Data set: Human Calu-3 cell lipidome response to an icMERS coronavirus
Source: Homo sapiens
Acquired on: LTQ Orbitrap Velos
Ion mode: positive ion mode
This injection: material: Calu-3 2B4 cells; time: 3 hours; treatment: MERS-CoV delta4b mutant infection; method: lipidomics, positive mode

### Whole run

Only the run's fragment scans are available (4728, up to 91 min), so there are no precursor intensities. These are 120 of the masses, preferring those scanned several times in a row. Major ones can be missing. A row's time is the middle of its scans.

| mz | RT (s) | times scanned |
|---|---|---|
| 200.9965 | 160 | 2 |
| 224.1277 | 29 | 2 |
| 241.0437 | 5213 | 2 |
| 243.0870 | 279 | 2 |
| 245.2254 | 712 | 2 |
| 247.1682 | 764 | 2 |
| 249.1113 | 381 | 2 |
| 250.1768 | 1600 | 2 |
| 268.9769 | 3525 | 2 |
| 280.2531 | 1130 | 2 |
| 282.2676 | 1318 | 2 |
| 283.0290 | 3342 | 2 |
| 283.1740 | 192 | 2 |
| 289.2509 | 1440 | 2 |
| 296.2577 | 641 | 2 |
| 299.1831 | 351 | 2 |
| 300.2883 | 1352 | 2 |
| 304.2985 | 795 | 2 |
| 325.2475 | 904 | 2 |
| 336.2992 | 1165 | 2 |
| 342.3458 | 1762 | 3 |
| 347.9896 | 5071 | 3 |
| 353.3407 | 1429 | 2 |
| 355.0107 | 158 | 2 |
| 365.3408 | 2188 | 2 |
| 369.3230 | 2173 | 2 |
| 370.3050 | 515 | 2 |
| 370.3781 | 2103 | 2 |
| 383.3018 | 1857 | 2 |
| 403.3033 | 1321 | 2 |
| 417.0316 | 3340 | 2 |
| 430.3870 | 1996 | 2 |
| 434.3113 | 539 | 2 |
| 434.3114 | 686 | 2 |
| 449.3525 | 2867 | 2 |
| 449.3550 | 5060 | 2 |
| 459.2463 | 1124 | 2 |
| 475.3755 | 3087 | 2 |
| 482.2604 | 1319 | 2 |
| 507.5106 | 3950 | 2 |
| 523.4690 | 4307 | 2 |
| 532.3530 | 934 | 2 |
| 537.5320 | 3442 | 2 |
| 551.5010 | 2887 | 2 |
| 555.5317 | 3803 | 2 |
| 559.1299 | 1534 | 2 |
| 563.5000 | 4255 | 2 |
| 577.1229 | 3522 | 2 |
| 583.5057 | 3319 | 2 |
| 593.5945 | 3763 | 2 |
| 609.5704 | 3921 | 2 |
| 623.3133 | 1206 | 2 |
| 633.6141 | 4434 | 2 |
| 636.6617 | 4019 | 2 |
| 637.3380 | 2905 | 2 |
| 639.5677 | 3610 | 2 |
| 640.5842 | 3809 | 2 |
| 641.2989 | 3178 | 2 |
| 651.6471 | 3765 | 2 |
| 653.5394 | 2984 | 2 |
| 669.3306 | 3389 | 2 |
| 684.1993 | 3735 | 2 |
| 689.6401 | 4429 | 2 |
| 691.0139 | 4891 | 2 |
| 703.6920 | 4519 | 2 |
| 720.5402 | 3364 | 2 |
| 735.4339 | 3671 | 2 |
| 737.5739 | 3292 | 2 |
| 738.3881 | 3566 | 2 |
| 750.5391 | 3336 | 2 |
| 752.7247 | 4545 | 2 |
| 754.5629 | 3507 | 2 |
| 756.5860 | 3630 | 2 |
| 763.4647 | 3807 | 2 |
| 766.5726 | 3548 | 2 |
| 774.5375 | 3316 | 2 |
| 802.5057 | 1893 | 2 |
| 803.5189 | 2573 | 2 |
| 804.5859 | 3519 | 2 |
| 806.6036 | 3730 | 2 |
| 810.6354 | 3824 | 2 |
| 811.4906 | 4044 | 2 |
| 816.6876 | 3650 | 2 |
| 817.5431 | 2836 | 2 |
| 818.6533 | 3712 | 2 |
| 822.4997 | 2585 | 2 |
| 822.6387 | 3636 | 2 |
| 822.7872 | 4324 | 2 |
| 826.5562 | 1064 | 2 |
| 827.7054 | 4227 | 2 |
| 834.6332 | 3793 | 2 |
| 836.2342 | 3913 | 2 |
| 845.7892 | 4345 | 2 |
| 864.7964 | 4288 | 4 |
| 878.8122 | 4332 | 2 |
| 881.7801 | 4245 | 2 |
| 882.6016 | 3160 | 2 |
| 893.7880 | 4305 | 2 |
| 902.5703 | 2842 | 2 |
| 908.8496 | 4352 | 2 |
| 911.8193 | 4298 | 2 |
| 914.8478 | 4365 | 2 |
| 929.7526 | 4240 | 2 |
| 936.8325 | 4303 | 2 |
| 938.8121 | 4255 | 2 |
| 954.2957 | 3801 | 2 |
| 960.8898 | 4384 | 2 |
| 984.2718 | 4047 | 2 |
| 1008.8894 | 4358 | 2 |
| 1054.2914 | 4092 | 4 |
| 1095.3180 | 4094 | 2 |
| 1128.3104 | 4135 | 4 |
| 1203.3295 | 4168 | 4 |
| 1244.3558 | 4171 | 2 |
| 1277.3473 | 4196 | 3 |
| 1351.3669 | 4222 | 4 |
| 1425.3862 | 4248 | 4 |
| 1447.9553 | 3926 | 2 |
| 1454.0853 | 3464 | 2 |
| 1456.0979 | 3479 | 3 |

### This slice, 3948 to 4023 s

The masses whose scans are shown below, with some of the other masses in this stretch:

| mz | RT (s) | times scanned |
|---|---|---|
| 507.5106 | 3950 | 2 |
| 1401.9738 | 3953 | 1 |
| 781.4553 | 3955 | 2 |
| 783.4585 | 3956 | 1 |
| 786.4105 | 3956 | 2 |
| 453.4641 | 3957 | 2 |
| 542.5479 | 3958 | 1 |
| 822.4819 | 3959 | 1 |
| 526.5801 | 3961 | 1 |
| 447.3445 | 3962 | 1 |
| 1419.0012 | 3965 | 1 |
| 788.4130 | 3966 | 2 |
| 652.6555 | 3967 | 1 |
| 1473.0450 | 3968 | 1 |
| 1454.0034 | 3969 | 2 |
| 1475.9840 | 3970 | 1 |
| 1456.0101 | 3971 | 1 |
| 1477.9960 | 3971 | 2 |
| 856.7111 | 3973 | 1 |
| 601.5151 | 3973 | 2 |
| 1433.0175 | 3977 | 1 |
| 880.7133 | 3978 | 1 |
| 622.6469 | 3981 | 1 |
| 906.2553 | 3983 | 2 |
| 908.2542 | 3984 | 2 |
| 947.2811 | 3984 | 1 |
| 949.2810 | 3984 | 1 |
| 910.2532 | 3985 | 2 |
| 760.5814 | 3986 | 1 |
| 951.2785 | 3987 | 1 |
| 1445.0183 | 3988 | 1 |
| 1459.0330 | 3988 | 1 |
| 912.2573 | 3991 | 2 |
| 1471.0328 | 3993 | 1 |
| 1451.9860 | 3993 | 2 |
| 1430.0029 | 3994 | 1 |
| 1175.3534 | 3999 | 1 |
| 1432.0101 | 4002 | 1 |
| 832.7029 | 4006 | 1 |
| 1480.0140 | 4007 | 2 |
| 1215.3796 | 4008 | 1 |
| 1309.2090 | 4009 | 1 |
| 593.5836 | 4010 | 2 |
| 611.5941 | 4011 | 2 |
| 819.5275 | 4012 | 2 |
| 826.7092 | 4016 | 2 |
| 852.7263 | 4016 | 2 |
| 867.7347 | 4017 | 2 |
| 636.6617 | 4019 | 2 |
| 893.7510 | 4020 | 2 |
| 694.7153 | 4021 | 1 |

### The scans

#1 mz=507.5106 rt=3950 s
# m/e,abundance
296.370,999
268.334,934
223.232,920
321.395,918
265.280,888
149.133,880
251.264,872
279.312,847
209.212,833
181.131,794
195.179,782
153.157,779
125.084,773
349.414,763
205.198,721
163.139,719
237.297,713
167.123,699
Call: Best ion formula, uncertain: C34H67O2+. A better scan would help confirm this.

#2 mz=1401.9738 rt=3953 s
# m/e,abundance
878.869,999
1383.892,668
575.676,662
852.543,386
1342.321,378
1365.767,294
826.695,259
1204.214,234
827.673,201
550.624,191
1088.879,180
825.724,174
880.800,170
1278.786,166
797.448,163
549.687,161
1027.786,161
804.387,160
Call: Best ion formula, uncertain: C77H143O17P2+. This ion alone may not settle the call. Much of the strong signal is not assigned to this ion.

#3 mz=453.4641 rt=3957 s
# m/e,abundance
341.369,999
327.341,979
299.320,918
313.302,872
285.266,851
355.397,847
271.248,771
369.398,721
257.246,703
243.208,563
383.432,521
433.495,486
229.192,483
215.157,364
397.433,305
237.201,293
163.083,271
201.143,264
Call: Best ion formula, uncertain: C30H61O2+. Much of the strong signal is not assigned to this ion.

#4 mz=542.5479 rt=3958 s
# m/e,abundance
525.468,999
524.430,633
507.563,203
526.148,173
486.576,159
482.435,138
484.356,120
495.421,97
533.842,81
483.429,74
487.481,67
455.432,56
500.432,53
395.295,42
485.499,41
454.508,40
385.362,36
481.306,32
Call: Best ion formula, uncertain: C34H72NO3+. A better scan would help confirm this. Much of the strong signal is not assigned to this ion.

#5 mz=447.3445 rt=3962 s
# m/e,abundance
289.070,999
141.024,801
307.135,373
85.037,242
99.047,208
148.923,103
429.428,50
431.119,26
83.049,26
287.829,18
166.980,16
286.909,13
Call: Best ion formula, uncertain: C28H47O4+. A better scan would help confirm this. Much of the strong signal is not assigned to this ion.

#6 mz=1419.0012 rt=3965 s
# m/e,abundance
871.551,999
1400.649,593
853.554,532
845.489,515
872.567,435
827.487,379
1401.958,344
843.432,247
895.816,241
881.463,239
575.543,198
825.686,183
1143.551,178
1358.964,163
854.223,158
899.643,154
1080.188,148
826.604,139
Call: Best ion formula, uncertain: C77H146NO17P2+. A better scan would help confirm this. Much of the strong signal is not assigned to this ion.

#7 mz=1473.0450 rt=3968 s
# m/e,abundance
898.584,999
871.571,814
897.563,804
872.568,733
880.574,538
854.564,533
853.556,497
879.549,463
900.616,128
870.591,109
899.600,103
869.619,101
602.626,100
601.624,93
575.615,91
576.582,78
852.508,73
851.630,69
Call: Best ion formula, uncertain: C81H152NO17P2+. A better scan would help confirm this. Much of the strong signal is not assigned to this ion.

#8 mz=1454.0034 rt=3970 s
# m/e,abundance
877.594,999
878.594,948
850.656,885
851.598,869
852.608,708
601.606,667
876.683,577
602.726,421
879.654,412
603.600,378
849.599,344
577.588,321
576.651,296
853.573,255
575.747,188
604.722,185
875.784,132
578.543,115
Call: Best ion formula, uncertain: C81H147O17P2+. This ion alone may not settle the call. Much of the strong signal is not assigned to this ion.

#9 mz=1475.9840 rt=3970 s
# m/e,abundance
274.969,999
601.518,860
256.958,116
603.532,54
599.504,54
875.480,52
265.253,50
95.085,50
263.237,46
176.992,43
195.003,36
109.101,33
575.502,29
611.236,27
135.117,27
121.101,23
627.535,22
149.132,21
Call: Best ion formula, uncertain: C81H146NaO17P2+. Class: Glycerophospholipids.
Peaks:
  274.969 C3H10NaO9P2+
  265.253 C18H33O+
  263.237 C18H31O+
  256.958 C3H8NaO8P2+
  176.992 C3H7NaO5P+
  95.085 C7H11+

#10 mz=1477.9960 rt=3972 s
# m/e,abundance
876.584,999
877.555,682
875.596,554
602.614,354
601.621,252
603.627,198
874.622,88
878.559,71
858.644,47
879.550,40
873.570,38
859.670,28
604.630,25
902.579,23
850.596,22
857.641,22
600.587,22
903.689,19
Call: Best ion formula, uncertain: C81H148NaO17P2+. A better scan would help confirm this. Much of the strong signal is not assigned to this ion.

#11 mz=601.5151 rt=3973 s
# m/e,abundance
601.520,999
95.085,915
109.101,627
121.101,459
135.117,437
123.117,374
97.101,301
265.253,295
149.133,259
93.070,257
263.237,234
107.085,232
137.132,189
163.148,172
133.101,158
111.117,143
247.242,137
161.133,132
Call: Ion C39H69O4+, likely [M+H-H2O]+ of C39H70O5; structure open.
Peaks:
  601.520 precursor
  265.253 C18H33O+
  263.237 C18H31O+
  247.242 C18H31+
  163.148 C12H19+
  161.133 C12H17+
  149.133 C11H17+
  137.132 C10H17+
  135.117 C10H15+
  133.101 C10H13+
  123.117 C9H15+
  121.101 C9H13+
  111.117 C8H15+
  109.101 C8H13+
  107.085 C8H11+
  97.101 C7H13+
  95.085 C7H11+
  93.070 C7H9+

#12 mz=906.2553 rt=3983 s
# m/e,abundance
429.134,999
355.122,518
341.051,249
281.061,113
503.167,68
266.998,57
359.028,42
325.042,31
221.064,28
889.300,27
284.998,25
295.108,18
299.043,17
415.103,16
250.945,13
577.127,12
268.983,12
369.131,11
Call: Likely siloxane background ion. A better scan would help confirm this.

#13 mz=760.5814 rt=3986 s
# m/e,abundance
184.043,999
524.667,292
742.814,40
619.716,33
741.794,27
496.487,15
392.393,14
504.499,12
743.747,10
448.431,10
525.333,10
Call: Composition C42H83NO8P+; not identified further. A better scan would help confirm this.

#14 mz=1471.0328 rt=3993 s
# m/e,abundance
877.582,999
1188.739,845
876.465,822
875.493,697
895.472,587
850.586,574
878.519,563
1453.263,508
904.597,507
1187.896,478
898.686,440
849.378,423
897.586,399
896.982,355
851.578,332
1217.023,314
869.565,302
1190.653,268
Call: Best ion formula, uncertain: C81H150NO17P2+. Much of the strong signal is not assigned to this ion.

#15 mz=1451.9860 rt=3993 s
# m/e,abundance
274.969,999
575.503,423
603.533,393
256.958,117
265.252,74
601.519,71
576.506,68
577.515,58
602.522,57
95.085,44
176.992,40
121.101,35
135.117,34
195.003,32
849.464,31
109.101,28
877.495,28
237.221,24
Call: Ion C79H146NaO17P2+, likely [M+Na]+ of C79H146O17P2; structure open. Class: Glycerophospholipids.
Peaks:
  274.969 C3H10NaO9P2+
  265.252 C18H33O+
  256.958 C3H8NaO8P2+
  176.992 C3H7NaO5P+
  95.085 C7H11+

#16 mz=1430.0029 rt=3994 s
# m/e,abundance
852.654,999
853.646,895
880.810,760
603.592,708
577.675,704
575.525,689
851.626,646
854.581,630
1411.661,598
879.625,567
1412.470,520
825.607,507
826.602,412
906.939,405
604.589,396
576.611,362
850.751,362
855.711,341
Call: Appears at about the same time as scan 15, and the two masses fit one molecule, C79H146O17P2, as [M+Na]+ there and [M+H]+ here. That would make the ion C79H147O17P2+.

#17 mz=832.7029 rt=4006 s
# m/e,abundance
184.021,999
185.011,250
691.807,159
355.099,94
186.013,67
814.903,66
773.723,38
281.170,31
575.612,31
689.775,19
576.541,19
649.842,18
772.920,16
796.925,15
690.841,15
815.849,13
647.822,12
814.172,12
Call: Best ion formula, uncertain: C48H97NO7P+. The selected precursor is its M+2 isotope peak.

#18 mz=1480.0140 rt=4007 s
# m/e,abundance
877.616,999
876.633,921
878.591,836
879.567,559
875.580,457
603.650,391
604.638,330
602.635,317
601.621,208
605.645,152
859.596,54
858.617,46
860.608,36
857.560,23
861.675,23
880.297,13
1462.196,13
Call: Best ion formula, uncertain: C81H148NaO17P2+. The selected precursor is its M+2 isotope peak.

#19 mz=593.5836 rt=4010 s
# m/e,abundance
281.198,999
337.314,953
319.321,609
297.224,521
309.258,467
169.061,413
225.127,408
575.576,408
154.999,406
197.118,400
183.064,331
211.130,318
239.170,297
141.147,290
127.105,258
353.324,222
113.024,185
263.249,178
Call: Best ion formula, uncertain: C39H77O3+. A better scan would help confirm this. Much of the strong signal is not assigned to this ion.

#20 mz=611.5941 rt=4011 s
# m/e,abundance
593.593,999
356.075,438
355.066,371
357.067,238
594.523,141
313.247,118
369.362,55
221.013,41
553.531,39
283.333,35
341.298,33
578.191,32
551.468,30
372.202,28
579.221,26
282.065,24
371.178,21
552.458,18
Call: Best ion formula, uncertain: C39H79O4+. Much of the strong signal is not assigned to this ion.

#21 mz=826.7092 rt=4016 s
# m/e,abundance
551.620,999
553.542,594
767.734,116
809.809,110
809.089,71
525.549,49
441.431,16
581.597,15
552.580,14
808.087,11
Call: Composition C49H96NO8+; not identified further. A better scan would help confirm this.

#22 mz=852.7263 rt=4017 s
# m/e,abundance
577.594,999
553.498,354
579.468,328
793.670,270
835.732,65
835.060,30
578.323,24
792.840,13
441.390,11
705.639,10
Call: Composition C51H98NO8+; not identified further. A better scan would help confirm this.

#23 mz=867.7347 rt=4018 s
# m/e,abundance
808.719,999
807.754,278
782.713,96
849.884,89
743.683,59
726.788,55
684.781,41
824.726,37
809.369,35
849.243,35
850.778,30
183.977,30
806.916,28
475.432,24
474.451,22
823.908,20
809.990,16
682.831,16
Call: Composition C51H99N2O8+; not identified further. This ion alone may not settle the call.

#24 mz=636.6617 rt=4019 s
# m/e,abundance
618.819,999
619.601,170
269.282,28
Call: Best ion formula, uncertain: C42H86NO2+. Much of the strong signal is not assigned to this ion.

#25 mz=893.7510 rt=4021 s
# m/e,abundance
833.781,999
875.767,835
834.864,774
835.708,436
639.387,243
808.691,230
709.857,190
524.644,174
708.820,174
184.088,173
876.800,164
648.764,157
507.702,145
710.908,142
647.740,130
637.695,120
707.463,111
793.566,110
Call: Best ion formula, uncertain: C53H101N2O8+. This ion alone may not settle the call.

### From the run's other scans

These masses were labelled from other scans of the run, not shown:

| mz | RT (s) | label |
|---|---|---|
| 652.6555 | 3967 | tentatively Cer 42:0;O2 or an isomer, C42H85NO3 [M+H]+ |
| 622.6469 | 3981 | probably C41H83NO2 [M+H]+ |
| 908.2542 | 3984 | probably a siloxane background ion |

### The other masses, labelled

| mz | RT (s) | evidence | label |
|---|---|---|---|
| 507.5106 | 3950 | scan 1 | tentatively C34H67O2+ |
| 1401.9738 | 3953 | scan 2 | tentatively C77H143O17P2+ (the spectrum may be mixed) |
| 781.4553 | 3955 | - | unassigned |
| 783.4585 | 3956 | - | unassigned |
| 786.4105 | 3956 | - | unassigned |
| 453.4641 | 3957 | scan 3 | tentatively C30H61O2+ (the spectrum may be mixed) |
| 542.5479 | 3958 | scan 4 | tentatively C34H72NO3+ (the spectrum may be mixed) |
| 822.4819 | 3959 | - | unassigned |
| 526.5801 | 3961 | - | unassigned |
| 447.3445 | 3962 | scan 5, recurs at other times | tentatively C28H47O4+ (the spectrum may be mixed) (perhaps background, or a peak's tail) |
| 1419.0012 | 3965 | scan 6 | tentatively C77H146NO17P2+ (the spectrum may be mixed) |
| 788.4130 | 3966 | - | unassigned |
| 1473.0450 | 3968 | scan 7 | tentatively C81H152NO17P2+ (the spectrum may be mixed) |
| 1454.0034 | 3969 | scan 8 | tentatively C81H147O17P2+ (the spectrum may be mixed) |
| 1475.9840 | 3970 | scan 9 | tentatively C81H146NaO17P2+ |
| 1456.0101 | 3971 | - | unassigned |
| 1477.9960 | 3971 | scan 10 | tentatively C81H148NaO17P2+ (the spectrum may be mixed) |
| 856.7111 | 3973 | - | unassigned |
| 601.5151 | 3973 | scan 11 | probably C39H70O5 [M+H-H2O]+ |
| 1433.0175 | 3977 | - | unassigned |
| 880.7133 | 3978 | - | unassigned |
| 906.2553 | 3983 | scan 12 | probably a siloxane background ion |
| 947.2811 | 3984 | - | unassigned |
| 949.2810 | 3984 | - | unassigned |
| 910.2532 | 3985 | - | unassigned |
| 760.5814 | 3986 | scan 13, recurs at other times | probably C42H83NO8P+ (perhaps background, or a peak's tail) |
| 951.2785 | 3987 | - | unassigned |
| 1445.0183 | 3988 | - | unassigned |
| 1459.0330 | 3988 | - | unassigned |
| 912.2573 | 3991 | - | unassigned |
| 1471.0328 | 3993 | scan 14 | tentatively C81H150NO17P2+ (the spectrum may be mixed) |
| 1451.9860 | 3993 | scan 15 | probably C79H146O17P2 [M+Na]+ |
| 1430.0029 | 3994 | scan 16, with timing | probably [M+H]+ of the molecule that gives 1451.9860 (C79H146O17P2) |
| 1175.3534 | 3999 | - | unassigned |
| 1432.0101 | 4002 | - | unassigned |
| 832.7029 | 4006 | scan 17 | perhaps an isotope peak of C48H97NO7P+ |
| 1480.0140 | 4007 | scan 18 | perhaps an isotope peak of C81H148NaO17P2+ |
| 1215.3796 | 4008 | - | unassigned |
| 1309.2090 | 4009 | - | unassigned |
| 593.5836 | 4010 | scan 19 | tentatively C39H77O3+ (the spectrum may be mixed) |
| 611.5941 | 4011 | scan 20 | tentatively C39H79O4+ (the spectrum may be mixed) |
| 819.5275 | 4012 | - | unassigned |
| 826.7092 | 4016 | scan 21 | probably C49H96NO8+ |
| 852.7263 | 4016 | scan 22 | probably C51H98NO8+ |
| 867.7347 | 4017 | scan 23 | probably C51H99N2O8+ |
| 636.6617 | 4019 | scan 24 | tentatively C42H86NO2+ (the spectrum may be mixed) |
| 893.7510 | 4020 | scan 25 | tentatively C53H101N2O8+ |
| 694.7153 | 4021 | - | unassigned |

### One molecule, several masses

- At 3993 s, 2 masses probably come from one molecule, C79H146O17P2: 1451.9860 [M+Na]+ and 1430.0029 [M+H]+.